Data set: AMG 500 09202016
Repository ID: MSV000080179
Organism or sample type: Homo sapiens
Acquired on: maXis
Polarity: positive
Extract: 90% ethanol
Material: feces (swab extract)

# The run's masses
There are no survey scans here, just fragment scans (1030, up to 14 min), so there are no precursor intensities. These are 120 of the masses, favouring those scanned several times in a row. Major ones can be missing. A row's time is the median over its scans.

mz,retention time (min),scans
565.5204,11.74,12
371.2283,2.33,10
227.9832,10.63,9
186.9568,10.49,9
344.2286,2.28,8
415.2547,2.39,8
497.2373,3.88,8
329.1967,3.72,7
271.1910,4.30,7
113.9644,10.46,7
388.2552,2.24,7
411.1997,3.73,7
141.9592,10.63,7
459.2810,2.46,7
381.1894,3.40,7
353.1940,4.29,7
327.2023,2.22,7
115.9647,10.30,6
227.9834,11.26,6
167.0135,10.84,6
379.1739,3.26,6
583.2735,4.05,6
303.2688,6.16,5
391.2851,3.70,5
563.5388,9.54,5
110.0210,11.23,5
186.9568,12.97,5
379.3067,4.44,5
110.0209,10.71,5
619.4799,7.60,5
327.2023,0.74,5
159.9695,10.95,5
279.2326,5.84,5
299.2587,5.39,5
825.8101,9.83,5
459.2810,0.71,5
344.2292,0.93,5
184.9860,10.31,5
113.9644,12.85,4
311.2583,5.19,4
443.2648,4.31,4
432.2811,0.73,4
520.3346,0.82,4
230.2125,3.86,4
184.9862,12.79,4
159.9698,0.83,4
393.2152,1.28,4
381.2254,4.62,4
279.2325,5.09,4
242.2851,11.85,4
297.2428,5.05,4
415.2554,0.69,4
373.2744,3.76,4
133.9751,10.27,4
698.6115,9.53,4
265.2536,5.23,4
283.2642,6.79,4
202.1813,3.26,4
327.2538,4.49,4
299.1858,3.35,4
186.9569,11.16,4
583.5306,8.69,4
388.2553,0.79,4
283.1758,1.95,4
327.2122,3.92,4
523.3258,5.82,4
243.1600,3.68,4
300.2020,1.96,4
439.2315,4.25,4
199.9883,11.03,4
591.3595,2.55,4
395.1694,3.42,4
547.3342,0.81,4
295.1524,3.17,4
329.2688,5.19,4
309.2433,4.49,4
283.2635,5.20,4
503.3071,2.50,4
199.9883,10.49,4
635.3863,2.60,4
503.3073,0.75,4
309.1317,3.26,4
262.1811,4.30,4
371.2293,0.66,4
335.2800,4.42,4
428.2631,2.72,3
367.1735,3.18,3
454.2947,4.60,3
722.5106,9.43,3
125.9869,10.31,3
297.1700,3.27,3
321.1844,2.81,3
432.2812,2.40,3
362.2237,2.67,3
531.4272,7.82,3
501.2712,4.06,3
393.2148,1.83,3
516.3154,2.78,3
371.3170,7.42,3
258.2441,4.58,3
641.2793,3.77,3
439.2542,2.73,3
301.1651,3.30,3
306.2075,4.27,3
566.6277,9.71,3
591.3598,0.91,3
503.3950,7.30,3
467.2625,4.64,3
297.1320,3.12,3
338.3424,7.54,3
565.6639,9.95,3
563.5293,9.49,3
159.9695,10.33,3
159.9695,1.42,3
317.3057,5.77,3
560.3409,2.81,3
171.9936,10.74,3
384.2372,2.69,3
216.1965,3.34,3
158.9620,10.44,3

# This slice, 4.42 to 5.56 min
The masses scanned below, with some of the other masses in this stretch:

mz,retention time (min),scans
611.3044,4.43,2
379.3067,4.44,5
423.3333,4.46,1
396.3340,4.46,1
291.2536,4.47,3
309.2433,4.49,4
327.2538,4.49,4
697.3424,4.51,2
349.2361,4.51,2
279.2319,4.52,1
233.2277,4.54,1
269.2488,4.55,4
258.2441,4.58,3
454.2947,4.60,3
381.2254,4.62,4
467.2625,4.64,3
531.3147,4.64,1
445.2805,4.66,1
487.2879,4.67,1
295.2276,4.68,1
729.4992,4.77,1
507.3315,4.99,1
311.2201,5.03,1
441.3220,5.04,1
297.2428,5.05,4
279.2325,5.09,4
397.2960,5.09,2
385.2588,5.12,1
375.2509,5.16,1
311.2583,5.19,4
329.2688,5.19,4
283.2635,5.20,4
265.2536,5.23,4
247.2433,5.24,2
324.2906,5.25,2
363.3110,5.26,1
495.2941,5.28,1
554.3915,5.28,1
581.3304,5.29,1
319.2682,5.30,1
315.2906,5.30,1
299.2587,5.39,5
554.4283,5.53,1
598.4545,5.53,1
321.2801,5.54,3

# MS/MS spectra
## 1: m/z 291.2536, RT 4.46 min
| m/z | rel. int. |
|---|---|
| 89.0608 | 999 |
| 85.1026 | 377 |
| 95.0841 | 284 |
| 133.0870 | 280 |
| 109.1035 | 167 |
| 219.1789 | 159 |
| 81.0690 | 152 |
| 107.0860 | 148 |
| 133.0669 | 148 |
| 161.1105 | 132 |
C16H35O4+; most likely C16H34O4 as [M+H]+. No structure assigned.

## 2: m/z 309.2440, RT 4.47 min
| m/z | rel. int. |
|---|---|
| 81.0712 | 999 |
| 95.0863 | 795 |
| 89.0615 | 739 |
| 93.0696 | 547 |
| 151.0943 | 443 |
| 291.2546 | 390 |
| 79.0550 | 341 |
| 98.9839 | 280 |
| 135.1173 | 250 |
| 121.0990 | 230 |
Tentative composition C19H33O3+. A better scan would help confirm this.
Peak assignments: 79.0550 = C6H7+; 81.0712 = C6H9+; 93.0696 = C7H9+; 95.0863 = C7H11+; 135.1173 = C10H15+

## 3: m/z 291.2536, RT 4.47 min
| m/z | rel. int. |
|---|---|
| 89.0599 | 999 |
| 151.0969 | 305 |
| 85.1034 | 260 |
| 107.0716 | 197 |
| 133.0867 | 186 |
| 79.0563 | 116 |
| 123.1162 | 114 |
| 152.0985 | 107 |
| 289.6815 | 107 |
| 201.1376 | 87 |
C16H35O4+; most likely C16H34O4 as [M+H]+. No structure assigned.
Structure candidates for C16H34O4 [M+H]+, most likely first: 2-[2-(2-decoxyethoxy)ethoxy]ethanol, CCCCCCCCCCOCCOCCOCCO (39%); 2-[2-[2-(7-methylnonoxy)ethoxy]ethoxy]ethanol, CCC(C)CCCCCCOCCOCCOCCO (4%); 2-[2-[2-(3-methylnonoxy)ethoxy]ethoxy]ethanol, CCCCCCC(C)CCOCCOCCOCCO (3%); other (54%)
Peak assignments: 107.0716 = C4H11O3+; 123.1162 = C9H15+; 151.0969 = C6H15O4+

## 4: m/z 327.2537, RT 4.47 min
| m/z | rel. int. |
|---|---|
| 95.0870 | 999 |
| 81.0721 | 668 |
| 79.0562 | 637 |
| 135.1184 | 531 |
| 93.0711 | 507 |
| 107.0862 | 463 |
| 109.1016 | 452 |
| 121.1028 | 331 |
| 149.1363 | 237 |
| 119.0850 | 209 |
Ion formula C19H35O4+; adduct and structure open. A better scan would help confirm this.

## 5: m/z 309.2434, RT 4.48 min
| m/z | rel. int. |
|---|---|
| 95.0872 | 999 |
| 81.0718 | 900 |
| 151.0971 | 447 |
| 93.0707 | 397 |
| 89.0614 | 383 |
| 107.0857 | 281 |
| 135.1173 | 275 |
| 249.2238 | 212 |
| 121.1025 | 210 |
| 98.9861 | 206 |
Tentative composition C19H33O3+. A better scan would help confirm this. Much of the strong signal is not assigned to this ion.

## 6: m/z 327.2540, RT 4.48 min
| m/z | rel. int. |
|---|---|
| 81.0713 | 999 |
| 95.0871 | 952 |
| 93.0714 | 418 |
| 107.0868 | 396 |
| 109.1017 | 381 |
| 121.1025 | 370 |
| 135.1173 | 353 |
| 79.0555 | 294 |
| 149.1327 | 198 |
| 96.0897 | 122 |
Tentative composition C19H35O4+. A better scan would help confirm this.

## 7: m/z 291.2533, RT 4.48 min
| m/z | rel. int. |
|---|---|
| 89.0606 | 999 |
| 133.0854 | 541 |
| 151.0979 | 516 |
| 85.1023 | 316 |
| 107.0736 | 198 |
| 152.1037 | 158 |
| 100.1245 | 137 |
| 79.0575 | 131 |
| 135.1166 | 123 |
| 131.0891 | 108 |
C16H35O4+; most likely C16H34O4 as [M+H]+. No structure assigned. Likely class: Organooxygen compounds.
Structure candidates for C16H34O4 [M+H]+, most likely first: 2-[2-(2-decoxyethoxy)ethoxy]ethanol, CCCCCCCCCCOCCOCCOCCO (39%); 2-[2-[2-(3-methylnonoxy)ethoxy]ethoxy]ethanol, CCCCCCC(C)CCOCCOCCOCCO (4%); other (57%)
Peak assignments: 85.1023 = C6H13+; 135.1166 = C10H15+; 151.0979 = C6H15O4+

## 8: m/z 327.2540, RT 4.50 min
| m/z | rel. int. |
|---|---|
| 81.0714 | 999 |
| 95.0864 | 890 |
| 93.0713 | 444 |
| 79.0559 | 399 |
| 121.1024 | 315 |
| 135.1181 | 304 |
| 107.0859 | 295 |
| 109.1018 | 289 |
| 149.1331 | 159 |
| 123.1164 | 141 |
C19H35O4+; most likely C19H34O4 as [M+H]+. No structure assigned.
Peak assignments: 95.0864 = C7H11+; 107.0859 = C8H11+; 109.1018 = C8H13+; 121.1024 = C9H13+; 123.1164 = C9H15+; 135.1181 = C10H15+; 149.1331 = C11H17+

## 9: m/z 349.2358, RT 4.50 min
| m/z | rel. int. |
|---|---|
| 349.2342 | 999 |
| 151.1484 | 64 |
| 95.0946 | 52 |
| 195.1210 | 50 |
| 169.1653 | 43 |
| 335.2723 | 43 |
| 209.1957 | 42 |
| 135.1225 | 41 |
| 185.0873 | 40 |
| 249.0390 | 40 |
Elutes with scan 8, and together they fit one molecule, C19H34O4, as [M+H]+ there and [M+Na]+ here. So this ion is probably C19H34NaO4+.

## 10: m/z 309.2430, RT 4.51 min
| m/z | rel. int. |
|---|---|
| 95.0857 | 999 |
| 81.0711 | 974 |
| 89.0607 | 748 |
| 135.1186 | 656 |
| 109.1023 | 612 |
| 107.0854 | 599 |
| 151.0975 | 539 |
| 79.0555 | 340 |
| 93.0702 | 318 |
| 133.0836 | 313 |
Ion formula C19H33O3+; adduct and structure open.
Peak assignments: 79.0555 = C6H7+; 81.0711 = C6H9+; 93.0702 = C7H9+; 95.0857 = C7H11+; 107.0854 = C8H11+; 109.1023 = C8H13+

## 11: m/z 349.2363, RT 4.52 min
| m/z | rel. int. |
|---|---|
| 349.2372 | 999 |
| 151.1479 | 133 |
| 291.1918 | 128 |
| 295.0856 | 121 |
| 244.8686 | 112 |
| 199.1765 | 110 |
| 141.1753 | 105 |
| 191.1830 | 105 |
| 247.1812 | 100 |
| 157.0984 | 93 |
Comes out with scan 8, and the two masses fit one molecule, C19H34O4, as [M+H]+ there and [M+Na]+ here. Going by this scan only: By mass alone: 151.1479 C11H19+.

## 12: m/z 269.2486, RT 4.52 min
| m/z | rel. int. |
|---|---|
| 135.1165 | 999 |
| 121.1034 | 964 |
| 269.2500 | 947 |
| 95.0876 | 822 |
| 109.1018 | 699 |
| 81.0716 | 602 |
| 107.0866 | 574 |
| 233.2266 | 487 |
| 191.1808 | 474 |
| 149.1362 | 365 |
By mass alone: 109.1018 C8H13+.

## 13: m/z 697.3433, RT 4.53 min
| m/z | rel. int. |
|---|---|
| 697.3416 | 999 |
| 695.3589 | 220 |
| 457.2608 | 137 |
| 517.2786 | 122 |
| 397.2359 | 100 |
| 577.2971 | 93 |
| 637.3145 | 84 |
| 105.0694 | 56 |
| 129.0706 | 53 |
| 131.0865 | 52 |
Tentative composition C35H53O14+. A better scan would help confirm this.

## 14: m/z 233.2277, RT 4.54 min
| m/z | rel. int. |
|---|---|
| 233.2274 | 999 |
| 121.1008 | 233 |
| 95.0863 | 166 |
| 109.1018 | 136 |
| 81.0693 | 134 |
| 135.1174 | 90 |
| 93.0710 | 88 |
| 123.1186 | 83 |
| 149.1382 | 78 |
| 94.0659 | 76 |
Ion formula C17H29+; adduct and structure open.
Structure candidates for C17H30O [M+H-H2O]+, most likely first: C=CCCCCCC(O)C=CC=CCCCCC (in silico) (6%); C=CCCCCCC=CC=CC(O)CCCCC (in silico) (5%); other (89%)
Peak assignments: 81.0693 = C6H9+; 93.0710 = C7H9+; 95.0863 = C7H11+; 109.1018 = C8H13+; 121.1008 = C9H13+; 135.1174 = C10H15+; 233.2274 = C17H29+ (precursor)

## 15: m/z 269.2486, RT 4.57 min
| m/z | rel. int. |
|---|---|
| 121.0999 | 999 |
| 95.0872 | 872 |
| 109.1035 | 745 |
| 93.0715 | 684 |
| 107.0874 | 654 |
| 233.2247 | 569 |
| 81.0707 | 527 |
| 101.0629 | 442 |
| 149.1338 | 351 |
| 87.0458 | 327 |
Ion formula C17H33O2+; adduct and structure open. A better scan would help confirm this. Much of the strong signal is not assigned to this ion.

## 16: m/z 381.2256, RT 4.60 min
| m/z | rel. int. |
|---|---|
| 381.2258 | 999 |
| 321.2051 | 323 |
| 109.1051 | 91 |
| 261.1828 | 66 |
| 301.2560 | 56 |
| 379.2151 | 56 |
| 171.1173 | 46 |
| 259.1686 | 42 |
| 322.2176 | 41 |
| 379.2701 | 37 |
C19H34NaO6+; most likely C19H34O6 as [M+Na]+. No structure assigned. A better scan would help confirm this.
Peak assignments: 171.1173 = C13H15+; 261.1828 = C15H26NaO2+; 321.2051 = C17H30NaO4+; 381.2258 = C19H34NaO6+ (precursor)

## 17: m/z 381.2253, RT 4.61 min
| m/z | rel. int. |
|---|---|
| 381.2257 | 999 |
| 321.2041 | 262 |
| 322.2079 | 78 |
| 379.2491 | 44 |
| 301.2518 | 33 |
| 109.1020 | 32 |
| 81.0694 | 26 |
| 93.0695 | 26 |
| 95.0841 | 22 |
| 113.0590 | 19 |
C19H34NaO6+; most likely C19H34O6 as [M+Na]+. No structure assigned. A better scan would help confirm this.
Peak assignments: 81.0694 = C6H9+; 93.0695 = C7H9+; 109.1020 = C8H13+; 113.0590 = C6H9O2+; 321.2041 = C17H30NaO4+; 381.2257 = C19H34NaO6+ (precursor)

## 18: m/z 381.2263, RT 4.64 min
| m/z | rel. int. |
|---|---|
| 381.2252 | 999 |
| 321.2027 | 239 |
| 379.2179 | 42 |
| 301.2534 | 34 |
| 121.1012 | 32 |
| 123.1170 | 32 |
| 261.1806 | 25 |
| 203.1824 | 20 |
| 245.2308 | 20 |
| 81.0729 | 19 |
C19H34NaO6+; most likely C19H34O6 as [M+Na]+. No structure assigned. A better scan would help confirm this.
Peak assignments: 121.1012 = C9H13+; 123.1170 = C9H15+; 321.2027 = C17H30NaO4+; 381.2252 = C19H34NaO6+ (precursor)

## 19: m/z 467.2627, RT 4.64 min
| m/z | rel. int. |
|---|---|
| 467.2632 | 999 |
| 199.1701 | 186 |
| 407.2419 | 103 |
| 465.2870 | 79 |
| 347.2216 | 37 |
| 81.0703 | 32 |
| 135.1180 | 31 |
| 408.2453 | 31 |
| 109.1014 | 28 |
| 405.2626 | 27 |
C23H40NaO8+; most likely C23H40O8 as [M+Na]+. No structure assigned.
Peak assignments: 81.0703 = C6H9+; 109.1014 = C8H13+; 135.1180 = C10H15+; 199.1701 = C12H23O2+; 405.2626 = C22H38NaO5+; 407.2419 = C21H36NaO6+; 467.2632 = C23H40NaO8+ (precursor)

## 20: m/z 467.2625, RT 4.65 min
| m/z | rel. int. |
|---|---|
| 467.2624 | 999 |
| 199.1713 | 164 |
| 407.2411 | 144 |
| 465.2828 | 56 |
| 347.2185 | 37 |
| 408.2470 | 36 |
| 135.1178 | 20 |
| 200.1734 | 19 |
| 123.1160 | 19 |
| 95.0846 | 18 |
Tentative composition C23H40NaO8+. A better scan would help confirm this.

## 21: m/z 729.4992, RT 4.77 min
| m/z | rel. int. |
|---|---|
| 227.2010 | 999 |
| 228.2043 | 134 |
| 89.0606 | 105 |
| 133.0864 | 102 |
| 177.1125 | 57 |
[M+H]+ of C36H72O14; probably CCCCCCCCCCCC(=O)OCCOCCOCCOCCOCCOCCOCCOCCOCCOCCOCCOCCO or a near isomer. Likely class: Fatty Acyls.
Peak assignments: 89.0606 = C4H9O2+; 133.0864 = C6H13O3+; 177.1125 = C8H17O4+; 227.2010 = C14H27O2+

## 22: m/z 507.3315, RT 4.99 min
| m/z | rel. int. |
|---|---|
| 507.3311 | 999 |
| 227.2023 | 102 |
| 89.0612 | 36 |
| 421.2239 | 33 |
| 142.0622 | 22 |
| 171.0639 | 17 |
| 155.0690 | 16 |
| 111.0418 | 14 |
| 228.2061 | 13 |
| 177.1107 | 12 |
C27H48NaO7+; most likely C27H48O7 as [M+Na]+. No structure assigned. Likely class: Benzene and substituted derivatives.
Structure candidates for C27H48O7 [M+Na]+, most likely first: CCCCCCC(C)(C)c1ccc(OCCOCCOCCOCCOCCOCCO)cc1 (49%); CCC(C)CCC(CC)c1ccc(OCCOCCOCCOCCOCCOCCO)cc1 (4%); CCC(C)(C)CC(C)(C)c1ccc(OCCOCCOCCOCCOCCOCCO)cc1 (in silico) (3%); other (44%)
Peak assignments: 111.0418 = C4H8NaO2+; 155.0690 = C6H12NaO3+; 171.0639 = C6H12NaO4+; 227.2023 = C14H27O2+; 421.2239 = C21H34NaO7+; 507.3311 = C27H48NaO7+ (precursor)

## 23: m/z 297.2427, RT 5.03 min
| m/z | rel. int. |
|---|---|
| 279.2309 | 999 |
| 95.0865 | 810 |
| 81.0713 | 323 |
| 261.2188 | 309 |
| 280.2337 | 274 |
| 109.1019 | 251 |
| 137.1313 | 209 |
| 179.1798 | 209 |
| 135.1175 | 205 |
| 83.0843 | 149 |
Ion formula C18H33O3+; adduct and structure open. A better scan would help confirm this.

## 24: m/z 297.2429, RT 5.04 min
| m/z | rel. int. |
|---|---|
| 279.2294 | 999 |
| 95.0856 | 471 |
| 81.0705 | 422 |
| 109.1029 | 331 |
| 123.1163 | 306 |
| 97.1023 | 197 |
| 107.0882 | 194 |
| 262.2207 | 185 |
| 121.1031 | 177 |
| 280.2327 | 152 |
Ion formula C18H33O3+; adduct and structure open.

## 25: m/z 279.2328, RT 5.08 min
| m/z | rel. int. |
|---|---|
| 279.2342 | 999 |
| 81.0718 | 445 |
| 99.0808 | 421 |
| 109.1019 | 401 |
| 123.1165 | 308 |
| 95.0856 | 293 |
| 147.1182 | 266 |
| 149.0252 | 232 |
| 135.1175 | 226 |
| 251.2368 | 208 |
Ion formula C18H31O2+; adduct and structure open.
Peak assignments: 95.0856 = C7H11+; 99.0808 = C6H11O+; 109.1019 = C8H13+; 123.1165 = C9H15+; 135.1175 = C10H15+; 147.1182 = C11H15+; 251.2368 = C17H31O+; 279.2342 = C18H31O2+ (precursor)

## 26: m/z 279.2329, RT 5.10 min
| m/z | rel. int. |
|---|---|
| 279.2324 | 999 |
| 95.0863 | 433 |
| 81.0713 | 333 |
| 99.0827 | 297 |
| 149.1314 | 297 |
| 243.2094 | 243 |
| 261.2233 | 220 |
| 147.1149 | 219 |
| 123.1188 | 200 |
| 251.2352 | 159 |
Ion formula C18H31O2+; adduct and structure open. A better scan would help confirm this.

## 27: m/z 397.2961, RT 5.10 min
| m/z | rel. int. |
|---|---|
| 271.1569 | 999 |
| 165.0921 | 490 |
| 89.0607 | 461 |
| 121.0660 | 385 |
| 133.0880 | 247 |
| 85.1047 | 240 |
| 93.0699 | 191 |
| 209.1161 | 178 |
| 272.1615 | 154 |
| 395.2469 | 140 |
Tentative composition C23H41O5+. A better scan would help confirm this.

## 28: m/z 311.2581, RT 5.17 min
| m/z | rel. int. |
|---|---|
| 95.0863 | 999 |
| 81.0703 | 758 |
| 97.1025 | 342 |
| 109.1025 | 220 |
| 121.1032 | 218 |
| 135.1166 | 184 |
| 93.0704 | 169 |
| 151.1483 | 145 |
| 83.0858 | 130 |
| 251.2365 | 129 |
Ion formula C19H35O3+; adduct and structure open. Likely class: Fatty Acyls.
Peak assignments: 81.0703 = C6H9+; 83.0858 = C6H11+; 93.0704 = C7H9+; 95.0863 = C7H11+; 97.1025 = C7H13+; 109.1025 = C8H13+; 135.1166 = C10H15+; 151.1483 = C11H19+; 251.2365 = C17H31O+

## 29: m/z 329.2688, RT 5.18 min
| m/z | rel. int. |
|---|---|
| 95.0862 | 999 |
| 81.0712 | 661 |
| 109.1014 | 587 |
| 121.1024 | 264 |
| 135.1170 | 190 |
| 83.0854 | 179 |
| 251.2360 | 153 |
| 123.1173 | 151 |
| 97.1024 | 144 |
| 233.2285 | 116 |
[M+H]+ of C19H36O4; a weak lead is Avocadene 1-acetate, C=CCCCCCCCCCCCC(O)CC(O)COC(C)=O or something close to it.
Peak assignments: 81.0712 = C6H9+; 83.0854 = C6H11+; 95.0862 = C7H11+; 97.1024 = C7H13+; 109.1014 = C8H13+; 121.1024 = C9H13+; 123.1173 = C9H15+; 135.1170 = C10H15+; 233.2285 = C17H29+

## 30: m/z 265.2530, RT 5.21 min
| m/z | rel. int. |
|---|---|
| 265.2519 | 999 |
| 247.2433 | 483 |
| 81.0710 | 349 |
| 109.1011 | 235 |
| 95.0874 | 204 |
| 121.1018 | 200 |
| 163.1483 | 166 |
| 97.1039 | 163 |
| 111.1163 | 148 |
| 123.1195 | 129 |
Ion formula C18H33O+; adduct and structure open.
Peak assignments: 81.0710 = C6H9+; 109.1011 = C8H13+; 111.1163 = C8H15+; 121.1018 = C9H13+; 163.1483 = C12H19+; 247.2433 = C18H31+; 265.2519 = C18H33O+ (precursor)

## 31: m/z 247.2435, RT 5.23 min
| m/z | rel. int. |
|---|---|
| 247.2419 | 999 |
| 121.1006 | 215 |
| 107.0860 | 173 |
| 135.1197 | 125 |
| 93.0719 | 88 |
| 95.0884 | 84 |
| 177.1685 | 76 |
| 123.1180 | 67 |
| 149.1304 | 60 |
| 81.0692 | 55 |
Tentative composition C18H31+. A better scan would help confirm this.

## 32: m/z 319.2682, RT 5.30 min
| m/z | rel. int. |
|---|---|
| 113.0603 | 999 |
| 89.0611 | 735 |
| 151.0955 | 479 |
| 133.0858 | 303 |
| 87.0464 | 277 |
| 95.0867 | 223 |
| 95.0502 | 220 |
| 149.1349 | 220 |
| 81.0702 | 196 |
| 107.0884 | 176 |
By mass alone: 95.0867 C7H11+, 95.0502 C6H7O+, 81.0702 C6H9+.

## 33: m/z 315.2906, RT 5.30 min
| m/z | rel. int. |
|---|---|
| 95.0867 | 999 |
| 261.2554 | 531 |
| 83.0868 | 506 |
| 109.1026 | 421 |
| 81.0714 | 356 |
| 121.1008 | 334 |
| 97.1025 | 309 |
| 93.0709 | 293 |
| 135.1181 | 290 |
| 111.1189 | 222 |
By mass alone: 109.1026 C8H13+, 97.1025 C7H13+, 95.0867 C7H11+, 93.0709 C7H9+, 83.0868 C6H11+.

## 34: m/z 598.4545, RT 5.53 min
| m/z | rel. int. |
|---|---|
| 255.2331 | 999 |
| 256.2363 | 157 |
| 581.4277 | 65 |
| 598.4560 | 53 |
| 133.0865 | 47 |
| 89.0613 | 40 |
[M+NH4]+ of C30H60O10; probably CCCCCCCCCCCCCC(=O)OCCOCCOCCOCCOCCOCCOCCOCCO or a near isomer.
Peak assignments: 133.0865 = C6H13O3+; 255.2331 = C16H31O2+; 581.4277 = C30H61O10+; 598.4560 = C30H64NO10+ (precursor)

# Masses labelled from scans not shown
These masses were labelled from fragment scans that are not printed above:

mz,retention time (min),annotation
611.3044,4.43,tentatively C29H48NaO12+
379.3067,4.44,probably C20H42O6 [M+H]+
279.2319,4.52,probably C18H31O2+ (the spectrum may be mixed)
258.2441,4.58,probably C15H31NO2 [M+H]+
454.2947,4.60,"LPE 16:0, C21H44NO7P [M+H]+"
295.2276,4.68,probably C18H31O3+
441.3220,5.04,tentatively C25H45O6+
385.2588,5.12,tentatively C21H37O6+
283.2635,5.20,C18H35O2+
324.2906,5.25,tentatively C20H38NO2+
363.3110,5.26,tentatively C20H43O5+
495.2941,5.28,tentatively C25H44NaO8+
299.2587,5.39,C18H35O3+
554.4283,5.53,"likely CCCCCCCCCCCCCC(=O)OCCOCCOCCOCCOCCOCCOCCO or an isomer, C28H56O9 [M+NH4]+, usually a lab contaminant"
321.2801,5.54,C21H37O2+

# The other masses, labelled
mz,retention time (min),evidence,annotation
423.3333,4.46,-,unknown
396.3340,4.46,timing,probably [M+NH4]+ of the molecule that gives 379.3067 (C20H42O6)
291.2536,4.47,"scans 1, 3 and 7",probably C16H34O4 [M+H]+
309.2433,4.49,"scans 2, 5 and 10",tentatively C19H33O3+
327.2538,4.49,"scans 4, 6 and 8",probably C19H34O4 [M+H]+
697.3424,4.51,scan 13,tentatively C35H53O14+
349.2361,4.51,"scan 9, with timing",probably [M+Na]+ of the molecule that gives 327.2538 (C19H34O4)
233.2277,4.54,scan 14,C17H29+
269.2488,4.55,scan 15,probably C17H33O2+ (the spectrum may be mixed)
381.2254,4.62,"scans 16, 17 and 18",probably C19H34O6 [M+Na]+
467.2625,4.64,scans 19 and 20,probably C23H40O8 [M+Na]+
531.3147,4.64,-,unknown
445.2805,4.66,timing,probably [M+H]+ of the molecule that gives 467.2625 (C23H40O8)
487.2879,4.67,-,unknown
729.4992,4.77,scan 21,"likely CCCCCCCCCCCC(=O)OCCOCCOCCOCCOCCOCCOCCOCCOCCOCCOCCOCCO or an isomer, C36H72O14 [M+H]+, usually a lab contaminant"
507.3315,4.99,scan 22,probably C27H48O7 [M+Na]+
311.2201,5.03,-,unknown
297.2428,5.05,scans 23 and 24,probably C18H33O3+
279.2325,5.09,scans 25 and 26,C18H31O2+
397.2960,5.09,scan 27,tentatively C23H41O5+
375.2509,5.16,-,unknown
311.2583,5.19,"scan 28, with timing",probably [M+H-H2O]+ of the molecule that gives 329.2688 (tentatively Avocadene 1-acetate or an isomer)
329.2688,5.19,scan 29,"tentatively Avocadene 1-acetate or an isomer, C19H36O4 [M+H]+"
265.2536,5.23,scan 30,C18H33O+
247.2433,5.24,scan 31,tentatively C18H31+
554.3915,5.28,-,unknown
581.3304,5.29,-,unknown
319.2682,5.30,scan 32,unknown
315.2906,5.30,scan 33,unknown
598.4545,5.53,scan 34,"likely CCCCCCCCCCCCCC(=O)OCCOCCOCCOCCOCCOCCOCCOCCO or an isomer, C30H60O10 [M+NH4]+, usually a lab contaminant"

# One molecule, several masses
- At 4.44 min, 2 masses probably come from one molecule, C20H42O6: 379.3067 [M+H]+ and 396.3340 [M+NH4]+.
- At 4.49 min, 2 masses probably come from one molecule, C19H34O4: 327.2538 [M+H]+ and 349.2361 [M+Na]+.
- At 4.64 min, 2 masses probably come from one molecule, C23H40O8: 467.2625 [M+Na]+ and 445.2805 [M+H]+.
- At 5.19 min, 2 masses probably come from one molecule, tentatively Avocadene 1-acetate or an isomer (C19H36O4): 329.2688 [M+H]+ and 311.2583 [M+H-H2O]+.